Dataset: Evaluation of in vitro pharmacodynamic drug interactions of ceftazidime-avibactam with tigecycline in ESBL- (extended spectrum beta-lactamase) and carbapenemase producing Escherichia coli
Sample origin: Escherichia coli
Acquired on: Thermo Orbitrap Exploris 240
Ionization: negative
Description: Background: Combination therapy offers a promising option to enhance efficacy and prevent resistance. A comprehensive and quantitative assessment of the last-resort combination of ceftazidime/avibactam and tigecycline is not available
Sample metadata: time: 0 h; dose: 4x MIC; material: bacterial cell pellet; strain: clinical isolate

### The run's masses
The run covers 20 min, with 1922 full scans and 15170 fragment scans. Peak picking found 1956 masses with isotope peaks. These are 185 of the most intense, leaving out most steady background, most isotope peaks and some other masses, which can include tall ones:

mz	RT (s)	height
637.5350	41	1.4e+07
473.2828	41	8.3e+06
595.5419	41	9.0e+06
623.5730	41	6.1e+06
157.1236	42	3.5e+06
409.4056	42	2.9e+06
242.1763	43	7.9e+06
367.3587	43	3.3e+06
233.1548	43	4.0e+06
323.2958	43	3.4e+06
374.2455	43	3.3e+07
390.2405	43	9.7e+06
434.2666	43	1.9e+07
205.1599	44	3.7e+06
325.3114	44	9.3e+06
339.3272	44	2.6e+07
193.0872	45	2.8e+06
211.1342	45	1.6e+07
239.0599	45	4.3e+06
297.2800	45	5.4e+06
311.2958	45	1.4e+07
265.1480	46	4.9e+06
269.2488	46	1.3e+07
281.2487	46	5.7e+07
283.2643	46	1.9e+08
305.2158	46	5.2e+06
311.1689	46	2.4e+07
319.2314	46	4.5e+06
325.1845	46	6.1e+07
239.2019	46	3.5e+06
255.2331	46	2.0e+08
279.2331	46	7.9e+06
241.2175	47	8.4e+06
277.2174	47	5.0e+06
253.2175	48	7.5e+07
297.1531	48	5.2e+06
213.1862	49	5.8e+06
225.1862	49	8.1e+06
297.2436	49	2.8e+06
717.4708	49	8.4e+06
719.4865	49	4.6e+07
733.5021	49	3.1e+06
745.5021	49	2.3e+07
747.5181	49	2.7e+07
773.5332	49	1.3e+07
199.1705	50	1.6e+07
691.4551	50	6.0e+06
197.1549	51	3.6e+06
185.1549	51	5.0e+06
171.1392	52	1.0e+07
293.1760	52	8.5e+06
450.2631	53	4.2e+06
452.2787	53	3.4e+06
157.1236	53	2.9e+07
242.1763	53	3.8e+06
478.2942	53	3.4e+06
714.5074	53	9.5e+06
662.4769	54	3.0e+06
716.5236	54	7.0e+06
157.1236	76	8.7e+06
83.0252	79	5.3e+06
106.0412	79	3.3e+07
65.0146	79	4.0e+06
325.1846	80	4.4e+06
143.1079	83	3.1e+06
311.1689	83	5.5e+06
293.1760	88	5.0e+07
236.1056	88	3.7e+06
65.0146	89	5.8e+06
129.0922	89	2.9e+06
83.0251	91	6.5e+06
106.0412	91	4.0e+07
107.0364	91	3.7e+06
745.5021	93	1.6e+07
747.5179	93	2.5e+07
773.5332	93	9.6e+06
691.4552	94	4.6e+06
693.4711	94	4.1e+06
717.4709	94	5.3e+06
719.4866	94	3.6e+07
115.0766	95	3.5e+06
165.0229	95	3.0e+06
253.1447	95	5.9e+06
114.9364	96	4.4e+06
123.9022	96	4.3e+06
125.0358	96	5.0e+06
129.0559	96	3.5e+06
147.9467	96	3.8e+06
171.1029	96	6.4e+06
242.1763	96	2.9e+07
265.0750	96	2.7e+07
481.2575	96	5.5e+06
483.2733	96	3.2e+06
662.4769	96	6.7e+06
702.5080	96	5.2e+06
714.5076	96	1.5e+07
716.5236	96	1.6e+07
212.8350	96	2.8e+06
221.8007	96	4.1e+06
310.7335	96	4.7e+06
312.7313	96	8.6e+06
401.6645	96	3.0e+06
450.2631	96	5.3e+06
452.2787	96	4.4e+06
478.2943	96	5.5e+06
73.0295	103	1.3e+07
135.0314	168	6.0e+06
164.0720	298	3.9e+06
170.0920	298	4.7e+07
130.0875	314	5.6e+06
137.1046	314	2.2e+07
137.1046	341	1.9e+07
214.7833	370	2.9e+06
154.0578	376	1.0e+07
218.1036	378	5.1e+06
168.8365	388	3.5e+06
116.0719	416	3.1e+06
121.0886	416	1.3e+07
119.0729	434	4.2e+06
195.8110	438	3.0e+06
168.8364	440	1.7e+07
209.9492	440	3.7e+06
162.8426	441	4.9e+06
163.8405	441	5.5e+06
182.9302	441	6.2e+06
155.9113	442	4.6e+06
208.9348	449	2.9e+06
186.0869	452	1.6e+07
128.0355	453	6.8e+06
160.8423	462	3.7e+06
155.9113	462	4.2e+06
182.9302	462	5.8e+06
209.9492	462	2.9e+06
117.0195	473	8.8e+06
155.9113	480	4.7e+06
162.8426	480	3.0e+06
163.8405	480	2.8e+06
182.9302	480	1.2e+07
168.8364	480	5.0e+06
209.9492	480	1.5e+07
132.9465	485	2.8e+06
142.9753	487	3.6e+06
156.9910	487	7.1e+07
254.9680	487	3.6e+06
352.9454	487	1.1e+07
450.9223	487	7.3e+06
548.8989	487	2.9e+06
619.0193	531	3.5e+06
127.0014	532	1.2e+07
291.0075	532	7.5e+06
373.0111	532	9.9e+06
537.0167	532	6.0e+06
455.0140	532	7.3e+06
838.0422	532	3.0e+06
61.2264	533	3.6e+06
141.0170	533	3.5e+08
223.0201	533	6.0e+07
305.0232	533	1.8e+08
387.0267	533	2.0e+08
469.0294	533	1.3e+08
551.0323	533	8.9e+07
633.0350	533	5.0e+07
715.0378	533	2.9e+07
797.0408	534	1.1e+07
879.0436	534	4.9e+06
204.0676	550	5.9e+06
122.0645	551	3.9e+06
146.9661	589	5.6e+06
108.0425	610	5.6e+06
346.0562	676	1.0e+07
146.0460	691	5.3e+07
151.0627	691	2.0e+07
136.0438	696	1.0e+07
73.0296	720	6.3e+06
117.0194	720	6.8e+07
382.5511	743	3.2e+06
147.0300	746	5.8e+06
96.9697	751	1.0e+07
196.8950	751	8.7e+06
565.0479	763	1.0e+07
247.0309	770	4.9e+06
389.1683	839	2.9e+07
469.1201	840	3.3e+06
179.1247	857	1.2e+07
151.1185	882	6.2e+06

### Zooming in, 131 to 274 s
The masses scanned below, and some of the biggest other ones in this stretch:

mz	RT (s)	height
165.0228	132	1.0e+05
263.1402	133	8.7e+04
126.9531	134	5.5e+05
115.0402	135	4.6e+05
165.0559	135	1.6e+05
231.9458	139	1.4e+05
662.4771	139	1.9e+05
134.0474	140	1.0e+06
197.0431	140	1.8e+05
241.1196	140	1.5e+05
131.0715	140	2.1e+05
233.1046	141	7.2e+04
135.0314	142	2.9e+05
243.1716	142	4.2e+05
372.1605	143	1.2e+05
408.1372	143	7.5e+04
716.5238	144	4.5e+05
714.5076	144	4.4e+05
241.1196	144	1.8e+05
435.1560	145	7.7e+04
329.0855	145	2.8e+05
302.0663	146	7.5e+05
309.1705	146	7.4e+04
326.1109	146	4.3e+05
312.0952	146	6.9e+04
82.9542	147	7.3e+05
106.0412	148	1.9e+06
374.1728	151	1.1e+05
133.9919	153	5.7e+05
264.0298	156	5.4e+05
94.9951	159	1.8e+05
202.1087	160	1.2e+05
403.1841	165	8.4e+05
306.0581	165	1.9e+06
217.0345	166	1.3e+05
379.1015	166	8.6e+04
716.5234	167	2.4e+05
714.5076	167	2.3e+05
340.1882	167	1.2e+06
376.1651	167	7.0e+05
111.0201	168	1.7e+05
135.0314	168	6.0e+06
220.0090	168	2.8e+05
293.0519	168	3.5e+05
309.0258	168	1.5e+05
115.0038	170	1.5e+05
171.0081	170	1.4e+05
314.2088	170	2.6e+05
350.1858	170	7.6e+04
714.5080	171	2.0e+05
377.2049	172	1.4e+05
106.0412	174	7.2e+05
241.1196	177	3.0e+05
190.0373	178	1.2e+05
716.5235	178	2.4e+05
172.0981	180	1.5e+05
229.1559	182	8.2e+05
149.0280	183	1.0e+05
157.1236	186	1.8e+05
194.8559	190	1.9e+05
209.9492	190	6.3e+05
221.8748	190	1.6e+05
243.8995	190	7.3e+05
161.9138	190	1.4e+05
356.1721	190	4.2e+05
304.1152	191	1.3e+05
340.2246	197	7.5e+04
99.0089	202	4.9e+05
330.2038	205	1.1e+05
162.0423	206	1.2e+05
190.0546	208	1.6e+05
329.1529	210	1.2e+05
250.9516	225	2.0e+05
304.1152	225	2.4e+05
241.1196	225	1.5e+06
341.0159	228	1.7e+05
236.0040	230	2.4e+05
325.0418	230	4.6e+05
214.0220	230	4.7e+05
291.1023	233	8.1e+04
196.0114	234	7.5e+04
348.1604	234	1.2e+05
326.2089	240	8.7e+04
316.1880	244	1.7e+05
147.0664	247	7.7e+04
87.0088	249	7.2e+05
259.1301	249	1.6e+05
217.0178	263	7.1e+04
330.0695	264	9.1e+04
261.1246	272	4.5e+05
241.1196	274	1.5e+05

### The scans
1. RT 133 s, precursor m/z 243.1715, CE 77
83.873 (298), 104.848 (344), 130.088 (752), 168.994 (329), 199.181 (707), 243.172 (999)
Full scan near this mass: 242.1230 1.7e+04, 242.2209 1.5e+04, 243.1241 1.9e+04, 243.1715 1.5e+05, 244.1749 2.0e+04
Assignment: Likely formula C12H24N2O3 ([M-H]-, ion C12H23N2O3-). Class: Carboxylic acids and derivatives.
Ranked candidates for C12H24N2O3 [M-H]-: H-Leu-Ile-OH, CCC(C)C(NC(=O)C(N)CC(C)C)C(=O)O (28%); Leucylleucine, CC(C)CC(N)C(=O)NC(CC(C)C)C(=O)O (5%); other (67%)
Peak assignments: 130.088 C6H12NO2-; 199.181 C11H23N2O- (loss of CO2); 243.172 C12H23N2O3- (precursor)

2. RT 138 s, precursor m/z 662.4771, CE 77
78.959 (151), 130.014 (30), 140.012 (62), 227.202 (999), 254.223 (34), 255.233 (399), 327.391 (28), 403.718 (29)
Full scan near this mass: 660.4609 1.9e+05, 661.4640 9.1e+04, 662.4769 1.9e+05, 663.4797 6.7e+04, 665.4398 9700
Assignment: Level 3: PE 14:0_16:0 | C35H70NO8P | [M-H]-. The spectrum gives chain length, not branching or attachment site.
Peak assignments: 78.959 O3P-; 140.012 C2H7NO4P-; 227.202 C14H27O2-; 255.233 C16H31O2-

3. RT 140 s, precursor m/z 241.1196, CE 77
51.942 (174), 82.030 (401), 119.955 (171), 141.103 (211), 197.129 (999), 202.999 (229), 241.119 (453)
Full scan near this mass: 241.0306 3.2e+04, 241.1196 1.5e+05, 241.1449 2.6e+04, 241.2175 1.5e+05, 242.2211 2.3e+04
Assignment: Likely formula C11H18N2O4 ([M-H]-, ion C11H17N2O4-). Class: Carboxylic acids and derivatives.
Ranked candidates for C11H18N2O4 [M-H]-: Pyroglutamylleucine, CC(C)CC(NC(=O)C1CCC(=O)N1)C(=O)O (41%); PyroglutamylIsoleucine, CCC(C)C(NC(=O)C1CCC(=O)N1)C(=O)O (28%); 2-[(5-oxopyrrolidine-2-carbonyl)amino]hexanoic acid, CCCCC(NC(=O)C1CCC(=O)N1)C(=O)O (5%); other (26%)
Peak assignments: 82.030 C4H4NO-; 141.103 C7H13N2O-; 197.129 C10H17N2O2- (loss of CO2); 241.119 C11H17N2O4- (precursor)

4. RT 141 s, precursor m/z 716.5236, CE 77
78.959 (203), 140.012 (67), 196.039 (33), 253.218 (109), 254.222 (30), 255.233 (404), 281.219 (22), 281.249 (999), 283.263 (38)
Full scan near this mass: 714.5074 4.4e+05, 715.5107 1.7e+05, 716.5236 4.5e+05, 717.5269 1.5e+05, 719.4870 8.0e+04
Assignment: Level 3: PE 16:0_18:1 | C39H76NO8P | [M-H]-. Double-bond positions are not determined.
Peak assignments: 78.959 O3P-; 140.012 C2H7NO4P-; 253.218 C16H29O2-; 255.233 C16H31O2-; 281.249 C18H33O2-

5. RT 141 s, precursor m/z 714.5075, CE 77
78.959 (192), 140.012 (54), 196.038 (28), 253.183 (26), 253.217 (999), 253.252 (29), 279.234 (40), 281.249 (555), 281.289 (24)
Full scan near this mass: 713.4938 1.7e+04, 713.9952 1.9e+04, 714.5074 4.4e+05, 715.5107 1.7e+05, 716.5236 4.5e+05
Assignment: phosphatidylethanolamine; PE 16:1_18:1; C39H74NO8P; [M-H]-.
Peak assignments: 78.959 O3P-; 140.012 C2H7NO4P-; 253.217 C16H29O2-; 279.234 C18H31O2-; 281.249 C18H33O2-

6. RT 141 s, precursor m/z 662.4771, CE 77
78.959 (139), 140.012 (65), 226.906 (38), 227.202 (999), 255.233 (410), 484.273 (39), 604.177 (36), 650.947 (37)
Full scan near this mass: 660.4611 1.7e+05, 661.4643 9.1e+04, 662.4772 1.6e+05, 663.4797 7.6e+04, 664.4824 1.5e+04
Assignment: phosphatidylethanolamine; PE 14:0_16:0; C35H70NO8P; [M-H]-.
Peak assignments: 78.959 O3P-; 140.012 C2H7NO4P-; 227.202 C14H27O2-; 255.233 C16H31O2-

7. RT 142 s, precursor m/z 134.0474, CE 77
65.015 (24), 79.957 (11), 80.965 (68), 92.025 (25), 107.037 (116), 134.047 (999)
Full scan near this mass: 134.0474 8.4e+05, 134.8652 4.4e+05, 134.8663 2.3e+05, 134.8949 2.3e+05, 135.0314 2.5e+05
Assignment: C5H5N5, seen as [M-H]-; assigned to Adenine, Nc1nc[nH]c2ncnc1-2.
Ranked candidates for C5H5N5 [M-H]-: Adenine, Nc1nc[nH]c2ncnc1-2 (90%); other (10%)
Peak assignments: 65.015 C3HN2- (loss of C2H3N3); 92.025 C4H2N3- (loss of CH2N2); 107.037 C4H3N4- (loss of HCN); 134.047 C5H4N5- (precursor)

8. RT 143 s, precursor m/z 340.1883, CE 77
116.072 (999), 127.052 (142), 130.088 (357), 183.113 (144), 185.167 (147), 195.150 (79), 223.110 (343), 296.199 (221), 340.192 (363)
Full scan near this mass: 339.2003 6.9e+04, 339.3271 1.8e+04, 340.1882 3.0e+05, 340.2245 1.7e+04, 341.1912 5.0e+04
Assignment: Composition C16H26N3O5-; not identified further.
Peak assignments: 116.072 C5H10NO2-; 127.052 C5H7N2O2-; 130.088 C6H12NO2-; 183.113 C9H15N2O2-; 185.167 C10H21N2O-; 195.150 C11H19N2O-; 223.110 C11H15N2O3-; 296.199 C15H26N3O3- (loss of CO2); 340.192 C16H26N3O5- (precursor)

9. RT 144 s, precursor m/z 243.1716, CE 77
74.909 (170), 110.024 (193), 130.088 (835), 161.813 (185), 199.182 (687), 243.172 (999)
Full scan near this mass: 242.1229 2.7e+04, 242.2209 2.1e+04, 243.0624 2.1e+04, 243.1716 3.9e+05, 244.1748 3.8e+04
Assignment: Likely formula C12H24N2O3 ([M-H]-, ion C12H23N2O3-). Class: Carboxylic acids and derivatives.
Ranked candidates for C12H24N2O3 [M-H]-: H-Leu-Ile-OH, CCC(C)C(NC(=O)C(N)CC(C)C)C(=O)O (15%); Leucylleucine, CC(C)CC(N)C(=O)NC(CC(C)C)C(=O)O (8%); Isoleucylisoleucine, CCC(C)C(N)C(=O)NC(C(=O)O)C(C)CC (7%); H-Ile-Leu-OH, CCC(C)C(N)C(=O)NC(CC(C)C)C(=O)O (5%); other (65%)
Peak assignments: 110.024 C5H4NO2-; 130.088 C6H12NO2-; 199.182 C11H23N2O- (loss of CO2); 243.172 C12H23N2O3- (precursor)

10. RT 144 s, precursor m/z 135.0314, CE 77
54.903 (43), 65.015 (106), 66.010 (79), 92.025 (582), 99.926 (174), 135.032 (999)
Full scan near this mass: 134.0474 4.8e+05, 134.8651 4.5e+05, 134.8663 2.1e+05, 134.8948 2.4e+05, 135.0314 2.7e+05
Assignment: Composition C5H3N4O-; not identified further. Class: Imidazopyrimidines.
Peak assignments: 65.015 C3HN2- (loss of C2H2N2O); 92.025 C4H2N3- (loss of HNCO); 135.032 C5H3N4O- (precursor)

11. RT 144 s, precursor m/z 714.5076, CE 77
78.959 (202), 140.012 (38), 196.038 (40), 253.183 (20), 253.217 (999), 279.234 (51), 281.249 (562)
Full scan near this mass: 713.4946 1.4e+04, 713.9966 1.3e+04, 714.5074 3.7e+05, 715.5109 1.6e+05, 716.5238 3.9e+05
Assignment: The fragments point to phosphatidylethanolamine: PE 16:1_18:1, C39H74NO8P, [M-H]-.
Peak assignments: 78.959 O3P-; 196.038 C5H11NO5P-; 253.217 C16H29O2-; 279.234 C18H31O2-; 281.249 C18H33O2-

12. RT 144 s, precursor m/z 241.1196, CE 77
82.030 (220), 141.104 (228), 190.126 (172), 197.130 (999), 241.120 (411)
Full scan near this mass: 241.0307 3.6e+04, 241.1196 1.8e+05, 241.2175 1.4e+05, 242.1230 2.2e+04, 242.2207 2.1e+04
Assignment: Likely formula C11H18N2O4 ([M-H]-, ion C11H17N2O4-). Class: Carboxylic acids and derivatives.
Ranked candidates for C11H18N2O4 [M-H]-: Pyroglutamylleucine, CC(C)CC(NC(=O)C1CCC(=O)N1)C(=O)O (41%); PyroglutamylIsoleucine, CCC(C)C(NC(=O)C1CCC(=O)N1)C(=O)O (28%); 2-[(5-oxopyrrolidine-2-carbonyl)amino]hexanoic acid, CCCCC(NC(=O)C1CCC(=O)N1)C(=O)O (5%); other (26%)
Peak assignments: 82.030 C4H4NO-; 141.104 C7H13N2O-; 197.130 C10H17N2O2- (loss of CO2); 241.120 C11H17N2O4- (precursor)

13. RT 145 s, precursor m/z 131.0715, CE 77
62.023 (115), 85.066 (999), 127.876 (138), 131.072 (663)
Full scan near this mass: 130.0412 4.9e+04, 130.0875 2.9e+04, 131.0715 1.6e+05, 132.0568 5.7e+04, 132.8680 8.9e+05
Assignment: Composition C6H11O3-; not identified further.
Peak assignments: 85.066 C5H9O- (loss of CH2O2); 131.072 C6H11O3- (precursor)

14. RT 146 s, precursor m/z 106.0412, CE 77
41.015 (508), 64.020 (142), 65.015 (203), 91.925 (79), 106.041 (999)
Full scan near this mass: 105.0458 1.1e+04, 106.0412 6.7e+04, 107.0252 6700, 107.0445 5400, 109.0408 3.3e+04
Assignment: Composition C5H4N3-; not identified further. Possibly formed in the source.
Peak assignments: 64.020 C4H2N- (loss of CH2N2); 65.015 C3HN2- (loss of C2H3N); 106.041 C5H4N3- (precursor)

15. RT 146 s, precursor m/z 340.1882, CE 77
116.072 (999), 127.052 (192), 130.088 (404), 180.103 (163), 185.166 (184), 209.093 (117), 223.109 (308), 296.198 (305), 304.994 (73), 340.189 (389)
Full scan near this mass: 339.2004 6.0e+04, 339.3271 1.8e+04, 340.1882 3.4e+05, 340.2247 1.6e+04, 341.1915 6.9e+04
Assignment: Composition C16H26N3O5-; not identified further.
Peak assignments: 116.072 C5H10NO2-; 127.052 C5H7N2O2-; 130.088 C6H12NO2-; 180.103 C10H14NO2-; 185.166 C10H21N2O-; 209.093 C10H13N2O3-; 223.109 C11H15N2O3-; 296.198 C15H26N3O3- (loss of CO2); 340.189 C16H26N3O5- (precursor)

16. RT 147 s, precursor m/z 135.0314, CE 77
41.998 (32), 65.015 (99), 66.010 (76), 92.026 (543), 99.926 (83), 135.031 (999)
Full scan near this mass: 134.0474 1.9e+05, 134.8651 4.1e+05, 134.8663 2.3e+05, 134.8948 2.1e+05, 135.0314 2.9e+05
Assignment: Composition C5H3N4O-; not identified further. Class: Imidazopyrimidines.
Peak assignments: 41.998 CNO- (loss of C4H3N3); 65.015 C3HN2- (loss of C2H2N2O); 92.026 C4H2N3- (loss of HNCO); 135.031 C5H3N4O- (precursor)

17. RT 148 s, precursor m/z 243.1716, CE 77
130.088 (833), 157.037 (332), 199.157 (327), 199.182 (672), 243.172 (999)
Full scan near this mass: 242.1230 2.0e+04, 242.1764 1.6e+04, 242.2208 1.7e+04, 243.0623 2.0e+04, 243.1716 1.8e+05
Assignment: Likely formula C12H24N2O3 ([M-H]-, ion C12H23N2O3-). Class: Carboxylic acids and derivatives.
Ranked candidates for C12H24N2O3 [M-H]-: H-Leu-Ile-OH, CCC(C)C(NC(=O)C(N)CC(C)C)C(=O)O (13%); Isoleucylisoleucine, CCC(C)C(N)C(=O)NC(C(=O)O)C(C)CC (7%); Leucylleucine, CC(C)CC(N)C(=O)NC(CC(C)C)C(=O)O (7%); H-Ile-Leu-OH, CCC(C)C(N)C(=O)NC(CC(C)C)C(=O)O (6%); other (67%)
Peak assignments: 130.088 C6H12NO2-; 199.182 C11H23N2O- (loss of CO2); 243.172 C12H23N2O3- (precursor)

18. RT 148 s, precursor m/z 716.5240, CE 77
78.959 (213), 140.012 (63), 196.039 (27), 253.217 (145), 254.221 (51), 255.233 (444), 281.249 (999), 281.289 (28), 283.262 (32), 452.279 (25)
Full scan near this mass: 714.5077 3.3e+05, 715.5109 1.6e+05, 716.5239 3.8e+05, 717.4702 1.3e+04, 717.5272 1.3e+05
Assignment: Fragments are those of a phosphatidylethanolamine. Mass fits PE 16:0_18:1, C39H76NO8P, as [M-H]-. Chain lengths come from the fragments; sn-positions and double-bond positions are open.
Peak assignments: 78.959 O3P-; 140.012 C2H7NO4P-; 253.217 C16H29O2-; 255.233 C16H31O2-; 281.249 C18H33O2-

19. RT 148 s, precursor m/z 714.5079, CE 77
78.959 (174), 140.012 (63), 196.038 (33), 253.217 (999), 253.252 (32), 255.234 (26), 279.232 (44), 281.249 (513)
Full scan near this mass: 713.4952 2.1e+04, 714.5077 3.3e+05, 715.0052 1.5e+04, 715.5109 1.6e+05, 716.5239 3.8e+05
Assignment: Fragments are those of a phosphatidylethanolamine. Mass fits PE 16:1_18:1, C39H74NO8P, as [M-H]-.
Peak assignments: 78.959 O3P-; 140.012 C2H7NO4P-; 253.217 C16H29O2-; 279.232 C18H31O2-; 281.249 C18H33O2-

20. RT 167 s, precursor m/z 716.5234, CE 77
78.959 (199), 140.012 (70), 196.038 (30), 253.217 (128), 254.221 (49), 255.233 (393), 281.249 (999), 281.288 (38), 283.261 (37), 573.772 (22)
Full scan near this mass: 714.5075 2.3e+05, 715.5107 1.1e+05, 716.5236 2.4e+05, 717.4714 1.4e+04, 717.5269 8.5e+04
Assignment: phosphatidylethanolamine; PE 16:0_18:1; C39H76NO8P; [M-H]-.
Peak assignments: 78.959 O3P-; 140.012 C2H7NO4P-; 253.217 C16H29O2-; 255.233 C16H31O2-; 281.249 C18H33O2-

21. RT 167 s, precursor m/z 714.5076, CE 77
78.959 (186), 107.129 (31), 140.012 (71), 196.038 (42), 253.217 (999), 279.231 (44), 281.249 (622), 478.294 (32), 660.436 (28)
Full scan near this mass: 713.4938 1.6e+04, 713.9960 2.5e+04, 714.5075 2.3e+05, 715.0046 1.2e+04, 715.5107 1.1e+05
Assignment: phosphatidylethanolamine; PE 16:1_18:1; C39H74NO8P; [M-H]-.
Peak assignments: 78.959 O3P-; 140.012 C2H7NO4P-; 196.038 C5H11NO5P-; 253.217 C16H29O2-; 281.249 C18H33O2-

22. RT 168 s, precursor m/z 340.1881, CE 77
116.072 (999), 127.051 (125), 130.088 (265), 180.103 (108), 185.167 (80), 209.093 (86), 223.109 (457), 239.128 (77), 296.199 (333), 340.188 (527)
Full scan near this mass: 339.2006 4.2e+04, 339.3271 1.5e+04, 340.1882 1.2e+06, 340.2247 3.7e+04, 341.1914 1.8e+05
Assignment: Composition C16H26N3O5-; not identified further.
Peak assignments: 116.072 C5H10NO2-; 127.051 C5H7N2O2-; 130.088 C6H12NO2-; 180.103 C10H14NO2-; 185.167 C10H21N2O-; 209.093 C10H13N2O3-; 223.109 C11H15N2O3-; 296.199 C15H26N3O3- (loss of CO2); 340.188 C16H26N3O5- (precursor)

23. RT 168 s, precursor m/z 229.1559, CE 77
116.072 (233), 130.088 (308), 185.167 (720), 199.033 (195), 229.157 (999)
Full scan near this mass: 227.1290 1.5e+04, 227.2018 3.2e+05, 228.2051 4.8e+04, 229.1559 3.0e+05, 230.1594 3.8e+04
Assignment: Likely formula C11H22N2O3 ([M-H]-, ion C11H21N2O3-). Class: Carboxylic acids and derivatives.
Ranked candidates for C11H22N2O3 [M-H]-: Valylleucine, CC(C)CC(NC(=O)C(N)C(C)C)C(=O)O (24%); ValylIsoleucine, CCC(C)C(NC(=O)C(N)C(C)C)C(=O)O (15%); Leucylvaline, CC(C)CC(N)C(=O)NC(C(=O)O)C(C)C (3%); other (58%)
Peak assignments: 116.072 C5H10NO2-; 130.088 C6H12NO2- (loss of C5H9NO); 185.167 C10H21N2O- (loss of CO2); 229.157 C11H21N2O3- (precursor)

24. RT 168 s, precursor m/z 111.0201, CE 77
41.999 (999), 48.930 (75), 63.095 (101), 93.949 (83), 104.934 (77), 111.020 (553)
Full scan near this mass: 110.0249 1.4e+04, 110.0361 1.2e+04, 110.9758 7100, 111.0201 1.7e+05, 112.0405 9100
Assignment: Composition C4H3N2O2-; not identified further.
Peak assignments: 41.999 CNO- (loss of C3H3NO); 111.020 C4H3N2O2- (precursor)

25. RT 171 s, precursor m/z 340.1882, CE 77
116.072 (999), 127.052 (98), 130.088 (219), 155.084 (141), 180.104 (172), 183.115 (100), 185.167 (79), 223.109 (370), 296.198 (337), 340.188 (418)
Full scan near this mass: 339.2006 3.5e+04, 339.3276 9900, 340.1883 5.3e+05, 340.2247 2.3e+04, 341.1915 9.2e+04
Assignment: Composition C16H26N3O5-; not identified further.
Peak assignments: 116.072 C5H10NO2-; 127.052 C5H7N2O2-; 130.088 C6H12NO2-; 155.084 C7H11N2O2-; 180.104 C10H14NO2-; 183.115 C9H15N2O2-; 185.167 C10H21N2O-; 223.109 C11H15N2O3-; 296.198 C15H26N3O3- (loss of CO2); 340.188 C16H26N3O5- (precursor)

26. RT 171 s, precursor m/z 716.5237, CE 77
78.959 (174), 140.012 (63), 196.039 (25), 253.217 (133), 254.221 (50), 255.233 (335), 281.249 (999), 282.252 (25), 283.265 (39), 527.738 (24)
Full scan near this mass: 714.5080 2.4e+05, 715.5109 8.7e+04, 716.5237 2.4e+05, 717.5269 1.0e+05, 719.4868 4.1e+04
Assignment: Lipid: PE 16:0_18:1 (C39H76NO8P, [M-H]-).
Peak assignments: 78.959 O3P-; 140.012 C2H7NO4P-; 253.217 C16H29O2-; 255.233 C16H31O2-; 281.249 C18H33O2-

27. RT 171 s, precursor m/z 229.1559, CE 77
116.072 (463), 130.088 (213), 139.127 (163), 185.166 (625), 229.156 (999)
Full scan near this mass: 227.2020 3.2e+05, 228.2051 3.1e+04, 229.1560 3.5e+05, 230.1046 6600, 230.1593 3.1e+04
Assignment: Likely formula C11H22N2O3 ([M-H]-, ion C11H21N2O3-). Class: Carboxylic acids and derivatives.
Ranked candidates for C11H22N2O3 [M-H]-: Valylleucine, CC(C)CC(NC(=O)C(N)C(C)C)C(=O)O (24%); ValylIsoleucine, CCC(C)C(NC(=O)C(N)C(C)C)C(=O)O (15%); Leucylvaline, CC(C)CC(N)C(=O)NC(C(=O)O)C(C)C (3%); other (58%)
Peak assignments: 116.072 C5H10NO2-; 130.088 C6H12NO2- (loss of C5H9NO); 185.166 C10H21N2O- (loss of CO2); 229.156 C11H21N2O3- (precursor)

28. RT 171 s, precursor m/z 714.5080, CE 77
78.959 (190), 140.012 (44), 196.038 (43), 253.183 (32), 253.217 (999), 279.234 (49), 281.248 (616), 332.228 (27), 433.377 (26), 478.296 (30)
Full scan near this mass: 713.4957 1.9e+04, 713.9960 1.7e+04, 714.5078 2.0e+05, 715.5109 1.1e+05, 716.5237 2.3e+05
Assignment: Level 3: PE 16:1_18:1 | C39H74NO8P | [M-H]-. Chain lengths come from the fragments; sn-positions and double-bond positions are open.
Peak assignments: 78.959 O3P-; 140.012 C2H7NO4P-; 196.038 C5H11NO5P-; 253.217 C16H29O2-; 279.234 C18H31O2-; 281.248 C18H33O2-

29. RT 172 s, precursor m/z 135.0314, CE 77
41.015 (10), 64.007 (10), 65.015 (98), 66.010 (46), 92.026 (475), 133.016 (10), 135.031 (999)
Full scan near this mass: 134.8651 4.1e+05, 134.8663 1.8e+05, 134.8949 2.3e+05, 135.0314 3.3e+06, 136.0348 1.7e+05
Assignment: Composition C5H3N4O-; not identified further. Class: Imidazopyrimidines.
Peak assignments: 65.015 C3HN2- (loss of C2H2N2O); 92.026 C4H2N3- (loss of HNCO); 135.031 C5H3N4O- (precursor)

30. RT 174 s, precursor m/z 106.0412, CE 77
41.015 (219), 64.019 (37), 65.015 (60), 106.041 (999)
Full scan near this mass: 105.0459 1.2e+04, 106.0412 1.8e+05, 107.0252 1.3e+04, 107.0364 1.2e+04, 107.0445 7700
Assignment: Likely formula C5H5N3 ([M-H]-, ion C5H4N3-).
Ranked candidates for C5H5N3 [M-H]-: 5-ethynyl-1H-imidazol-2-amine, C#Cc1cnc(N)[nH]1 (11%); CC(CC#N)=NC#N (in silico) (4%); other (85%)
Peak assignments: 64.019 C4H2N- (loss of CH2N2); 65.015 C3HN2- (loss of C2H3N); 106.041 C5H4N3- (precursor)

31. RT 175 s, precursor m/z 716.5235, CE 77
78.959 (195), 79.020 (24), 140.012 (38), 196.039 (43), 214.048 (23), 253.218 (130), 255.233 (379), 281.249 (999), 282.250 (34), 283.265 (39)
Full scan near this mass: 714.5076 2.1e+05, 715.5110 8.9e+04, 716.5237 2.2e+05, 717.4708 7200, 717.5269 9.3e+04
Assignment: Level 3: PE 16:0_18:1 | C39H76NO8P | [M-H]-.
Peak assignments: 78.959 O3P-; 196.039 C5H11NO5P-; 253.218 C16H29O2-; 255.233 C16H31O2-; 281.249 C18H33O2-

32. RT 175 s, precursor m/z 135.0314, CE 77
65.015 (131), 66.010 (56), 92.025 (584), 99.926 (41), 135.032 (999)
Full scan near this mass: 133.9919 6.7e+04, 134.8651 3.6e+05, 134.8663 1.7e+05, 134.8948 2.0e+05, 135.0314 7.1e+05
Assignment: Composition C5H3N4O-; not identified further. Class: Imidazopyrimidines.
Peak assignments: 65.015 C3HN2- (loss of C2H2N2O); 92.025 C4H2N3- (loss of HNCO); 135.032 C5H3N4O- (precursor)

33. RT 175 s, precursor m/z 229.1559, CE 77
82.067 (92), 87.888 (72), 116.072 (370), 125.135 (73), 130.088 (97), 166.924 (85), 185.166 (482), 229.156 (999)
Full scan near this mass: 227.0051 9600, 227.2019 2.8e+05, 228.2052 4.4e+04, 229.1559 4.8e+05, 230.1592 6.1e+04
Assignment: Likely formula C11H22N2O3 ([M-H]-, ion C11H21N2O3-). Class: Carboxylic acids and derivatives.
Ranked candidates for C11H22N2O3 [M-H]-: Valylleucine, CC(C)CC(NC(=O)C(N)C(C)C)C(=O)O (24%); ValylIsoleucine, CCC(C)C(NC(=O)C(N)C(C)C)C(=O)O (15%); Leucylvaline, CC(C)CC(N)C(=O)NC(C(=O)O)C(C)C (3%); other (58%)
Peak assignments: 82.067 C5H8N-; 116.072 C5H10NO2-; 130.088 C6H12NO2- (loss of C5H9NO); 185.166 C10H21N2O- (loss of CO2); 229.156 C11H21N2O3- (precursor)

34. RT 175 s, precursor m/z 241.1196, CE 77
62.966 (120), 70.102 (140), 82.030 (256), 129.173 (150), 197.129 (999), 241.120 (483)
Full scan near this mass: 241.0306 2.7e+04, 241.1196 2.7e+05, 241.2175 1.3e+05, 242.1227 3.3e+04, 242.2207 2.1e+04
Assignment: Likely formula C11H18N2O4 ([M-H]-, ion C11H17N2O4-).
Ranked candidates for C11H18N2O4 [M-H]-: Pyroglutamylleucine, CC(C)CC(NC(=O)C1CCC(=O)N1)C(=O)O (43%); other (57%)
Peak assignments: 82.030 C4H4NO-; 197.129 C10H17N2O2- (loss of CO2); 241.120 C11H17N2O4- (precursor)

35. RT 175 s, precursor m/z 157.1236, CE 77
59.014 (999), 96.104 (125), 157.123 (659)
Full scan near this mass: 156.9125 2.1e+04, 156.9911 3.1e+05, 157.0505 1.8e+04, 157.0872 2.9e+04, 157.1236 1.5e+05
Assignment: Likely formula C9H18O2 ([M-H]-, ion C9H17O2-).
Ranked candidates for C9H18O2 [M-H]-: Heptyl acetate, CCCCCCCOC(C)=O (8%); 3,5,5-trimethyl-hexanoic acid, CC(CC(=O)O)CC(C)(C)C (6%); 4-Methyl-octanoic Acid, CCCCC(C)CCC(=O)O (3%); other (83%)
Peak assignments: 59.014 C2H3O2- (loss of C7H14); 157.123 C9H17O2- (precursor)

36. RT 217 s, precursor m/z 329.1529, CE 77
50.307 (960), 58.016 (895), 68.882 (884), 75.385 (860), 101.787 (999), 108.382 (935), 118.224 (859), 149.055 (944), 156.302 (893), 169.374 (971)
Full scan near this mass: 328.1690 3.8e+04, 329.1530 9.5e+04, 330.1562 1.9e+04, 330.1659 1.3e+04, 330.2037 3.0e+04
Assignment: Composition C17H26ClO4-; not identified further. Another ion of the same compound would help confirm this. Much of the strong signal is not assigned to this ion.

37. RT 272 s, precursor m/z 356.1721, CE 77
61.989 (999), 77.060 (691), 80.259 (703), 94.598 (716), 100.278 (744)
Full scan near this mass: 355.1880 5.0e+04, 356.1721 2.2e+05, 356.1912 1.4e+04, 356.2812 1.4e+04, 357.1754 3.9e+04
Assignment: Best ion formula, uncertain: C17H26NO7-. A better scan would help confirm this. Much of the strong signal is not assigned to this ion.

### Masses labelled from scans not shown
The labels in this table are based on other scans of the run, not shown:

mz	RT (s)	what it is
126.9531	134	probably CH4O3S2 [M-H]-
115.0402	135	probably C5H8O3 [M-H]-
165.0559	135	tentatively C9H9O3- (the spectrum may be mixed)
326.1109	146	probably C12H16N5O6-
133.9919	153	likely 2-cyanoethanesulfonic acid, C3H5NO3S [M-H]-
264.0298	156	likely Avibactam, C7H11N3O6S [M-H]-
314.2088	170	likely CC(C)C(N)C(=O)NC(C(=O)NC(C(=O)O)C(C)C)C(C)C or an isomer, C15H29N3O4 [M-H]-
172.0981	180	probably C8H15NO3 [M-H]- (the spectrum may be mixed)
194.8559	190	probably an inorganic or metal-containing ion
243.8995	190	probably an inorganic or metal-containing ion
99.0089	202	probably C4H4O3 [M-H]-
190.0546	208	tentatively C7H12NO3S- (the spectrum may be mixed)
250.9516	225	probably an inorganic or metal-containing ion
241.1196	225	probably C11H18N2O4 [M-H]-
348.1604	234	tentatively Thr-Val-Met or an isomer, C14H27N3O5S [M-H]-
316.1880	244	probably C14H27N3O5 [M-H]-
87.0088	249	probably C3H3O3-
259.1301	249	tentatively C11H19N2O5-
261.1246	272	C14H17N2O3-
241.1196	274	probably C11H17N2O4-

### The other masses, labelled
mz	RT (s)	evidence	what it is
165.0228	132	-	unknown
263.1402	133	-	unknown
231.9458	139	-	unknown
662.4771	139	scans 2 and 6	PE 14:0_16:0, C35H70NO8P [M-H]-
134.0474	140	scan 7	Adenine, C5H5N5 [M-H]-
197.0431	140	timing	probably [M+NO3]- of the molecule that gives 134.0474 (Adenine)
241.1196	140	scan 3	probably C11H18N2O4 [M-H]-
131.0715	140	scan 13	C6H11O3-
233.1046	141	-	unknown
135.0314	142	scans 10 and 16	C5H3N4O-
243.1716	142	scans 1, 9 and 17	probably C12H24N2O3 [M-H]-
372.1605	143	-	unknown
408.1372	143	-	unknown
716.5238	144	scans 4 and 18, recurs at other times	PE 16:0_18:1, C39H76NO8P [M-H]- (perhaps background, or a peak's tail)
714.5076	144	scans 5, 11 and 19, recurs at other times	PE 16:1_18:1, C39H74NO8P [M-H]- (perhaps background, or a peak's tail)
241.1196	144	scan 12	probably C11H18N2O4 [M-H]-
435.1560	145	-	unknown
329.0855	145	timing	probably [M+NO3]- of the molecule that gives 326.1109 (C10H13N5O4)
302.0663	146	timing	probably [M+Cl]- of the molecule that gives 326.1109 (C10H13N5O4)
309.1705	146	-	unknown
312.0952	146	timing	probably [M+HCOO]- of the molecule that gives 326.1109 (C10H13N5O4)
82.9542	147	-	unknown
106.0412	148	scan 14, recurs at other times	C5H4N3- (perhaps background, or a peak's tail)
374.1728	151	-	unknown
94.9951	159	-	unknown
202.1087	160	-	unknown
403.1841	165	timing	probably [M+NO3]- of the molecule that gives 340.1882 (C16H27N3O5)
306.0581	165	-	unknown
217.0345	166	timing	probably [M-H+CH3COONa]- of the molecule that gives 135.0314 (C5H4N4O)
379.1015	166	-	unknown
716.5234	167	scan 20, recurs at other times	PE 16:0_18:1, C39H76NO8P [M-H]- (perhaps background, or a peak's tail)
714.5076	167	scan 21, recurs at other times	PE 16:1_18:1, C39H74NO8P [M-H]- (perhaps background, or a peak's tail)
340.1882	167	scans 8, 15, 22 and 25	C16H26N3O5-, which with 376.1651 and 403.1841 fits [M-H]- of C16H27N3O5
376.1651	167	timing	probably [M+Cl]- of the molecule that gives 340.1882 (C16H27N3O5)
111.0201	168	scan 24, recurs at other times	C4H3N2O2- (perhaps background, or a peak's tail)
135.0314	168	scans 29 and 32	C5H3N4O-, which with 171.0081, 217.0345 and 293.0519 fits [M-H]- of C5H4N4O
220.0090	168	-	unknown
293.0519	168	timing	probably [2M+Na-2H]- of the molecule that gives 135.0314 (C5H4N4O)
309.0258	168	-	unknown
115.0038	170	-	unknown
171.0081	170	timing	probably [M+Cl]- of the molecule that gives 135.0314 (C5H4N4O)
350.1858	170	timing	probably [M+Cl]- of the molecule that gives 314.2088 (likely CC(C)C(N)C(=O)NC(C(=O)NC(C(=O)O)C(C)C)C(C)C or an isomer)
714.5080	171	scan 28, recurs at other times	PE 16:1_18:1, C39H74NO8P [M-H]- (perhaps background, or a peak's tail)
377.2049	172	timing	probably [M+NO3]- of the molecule that gives 314.2088 (likely CC(C)C(N)C(=O)NC(C(=O)NC(C(=O)O)C(C)C)C(C)C or an isomer)
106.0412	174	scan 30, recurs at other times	probably C5H5N3 [M-H]- (perhaps background, or a peak's tail)
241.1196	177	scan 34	probably C11H18N2O4 [M-H]-
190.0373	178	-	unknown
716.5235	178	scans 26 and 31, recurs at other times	PE 16:0_18:1, C39H76NO8P [M-H]- (perhaps background, or a peak's tail)
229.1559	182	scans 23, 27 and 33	probably C11H22N2O3 [M-H]-
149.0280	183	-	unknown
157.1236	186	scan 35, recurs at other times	probably C9H18O2 [M-H]- (perhaps background, or a peak's tail)
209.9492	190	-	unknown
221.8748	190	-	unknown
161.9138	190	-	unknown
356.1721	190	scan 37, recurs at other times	tentatively C17H26NO7- (the spectrum may be mixed) (perhaps background, or a peak's tail)
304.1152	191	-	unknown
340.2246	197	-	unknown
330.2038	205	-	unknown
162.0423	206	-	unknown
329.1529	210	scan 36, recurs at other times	probably C17H26ClO4- (the spectrum may be mixed) (perhaps background, or a peak's tail)
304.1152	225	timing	probably [M+NO3]- of the molecule that gives 241.1196 (C11H18N2O4)
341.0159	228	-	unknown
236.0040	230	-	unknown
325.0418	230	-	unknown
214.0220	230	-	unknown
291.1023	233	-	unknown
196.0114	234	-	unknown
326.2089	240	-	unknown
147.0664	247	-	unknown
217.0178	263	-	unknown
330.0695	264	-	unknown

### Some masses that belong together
- At 140 s, 2 masses probably come from one molecule, Adenine (C5H5N5): 134.0474 [M-H]- and 197.0431 [M+NO3]-.
- At 146 s, 4 masses probably come from one molecule, C10H13N5O4: 326.1109 [M+CH3COO]-, 312.0952 [M+HCOO]-, 302.0663 [M+Cl]- and 329.0855 [M+NO3]-.
- At 167 s, 3 masses probably come from one molecule, C16H27N3O5: 340.1882 [M-H]-, 376.1651 [M+Cl]- and 403.1841 [M+NO3]-.
- At 168 s, 4 masses probably come from one molecule, C5H4N4O: 135.0314 [M-H]-, 171.0081 [M+Cl]-, 217.0345 [M-H+CH3COONa]- and 293.0519 [2M+Na-2H]-.
- At 170 s, 3 masses probably come from one molecule, likely CC(C)C(N)C(=O)NC(C(=O)NC(C(=O)O)C(C)C)C(C)C or an isomer (C15H29N3O4): 314.2088 [M-H]-, 350.1858 [M+Cl]- and 377.2049 [M+NO3]-.
- At 225 s, 2 masses probably come from one molecule, C11H18N2O4: 241.1196 [M-H]- and 304.1152 [M+NO3]-.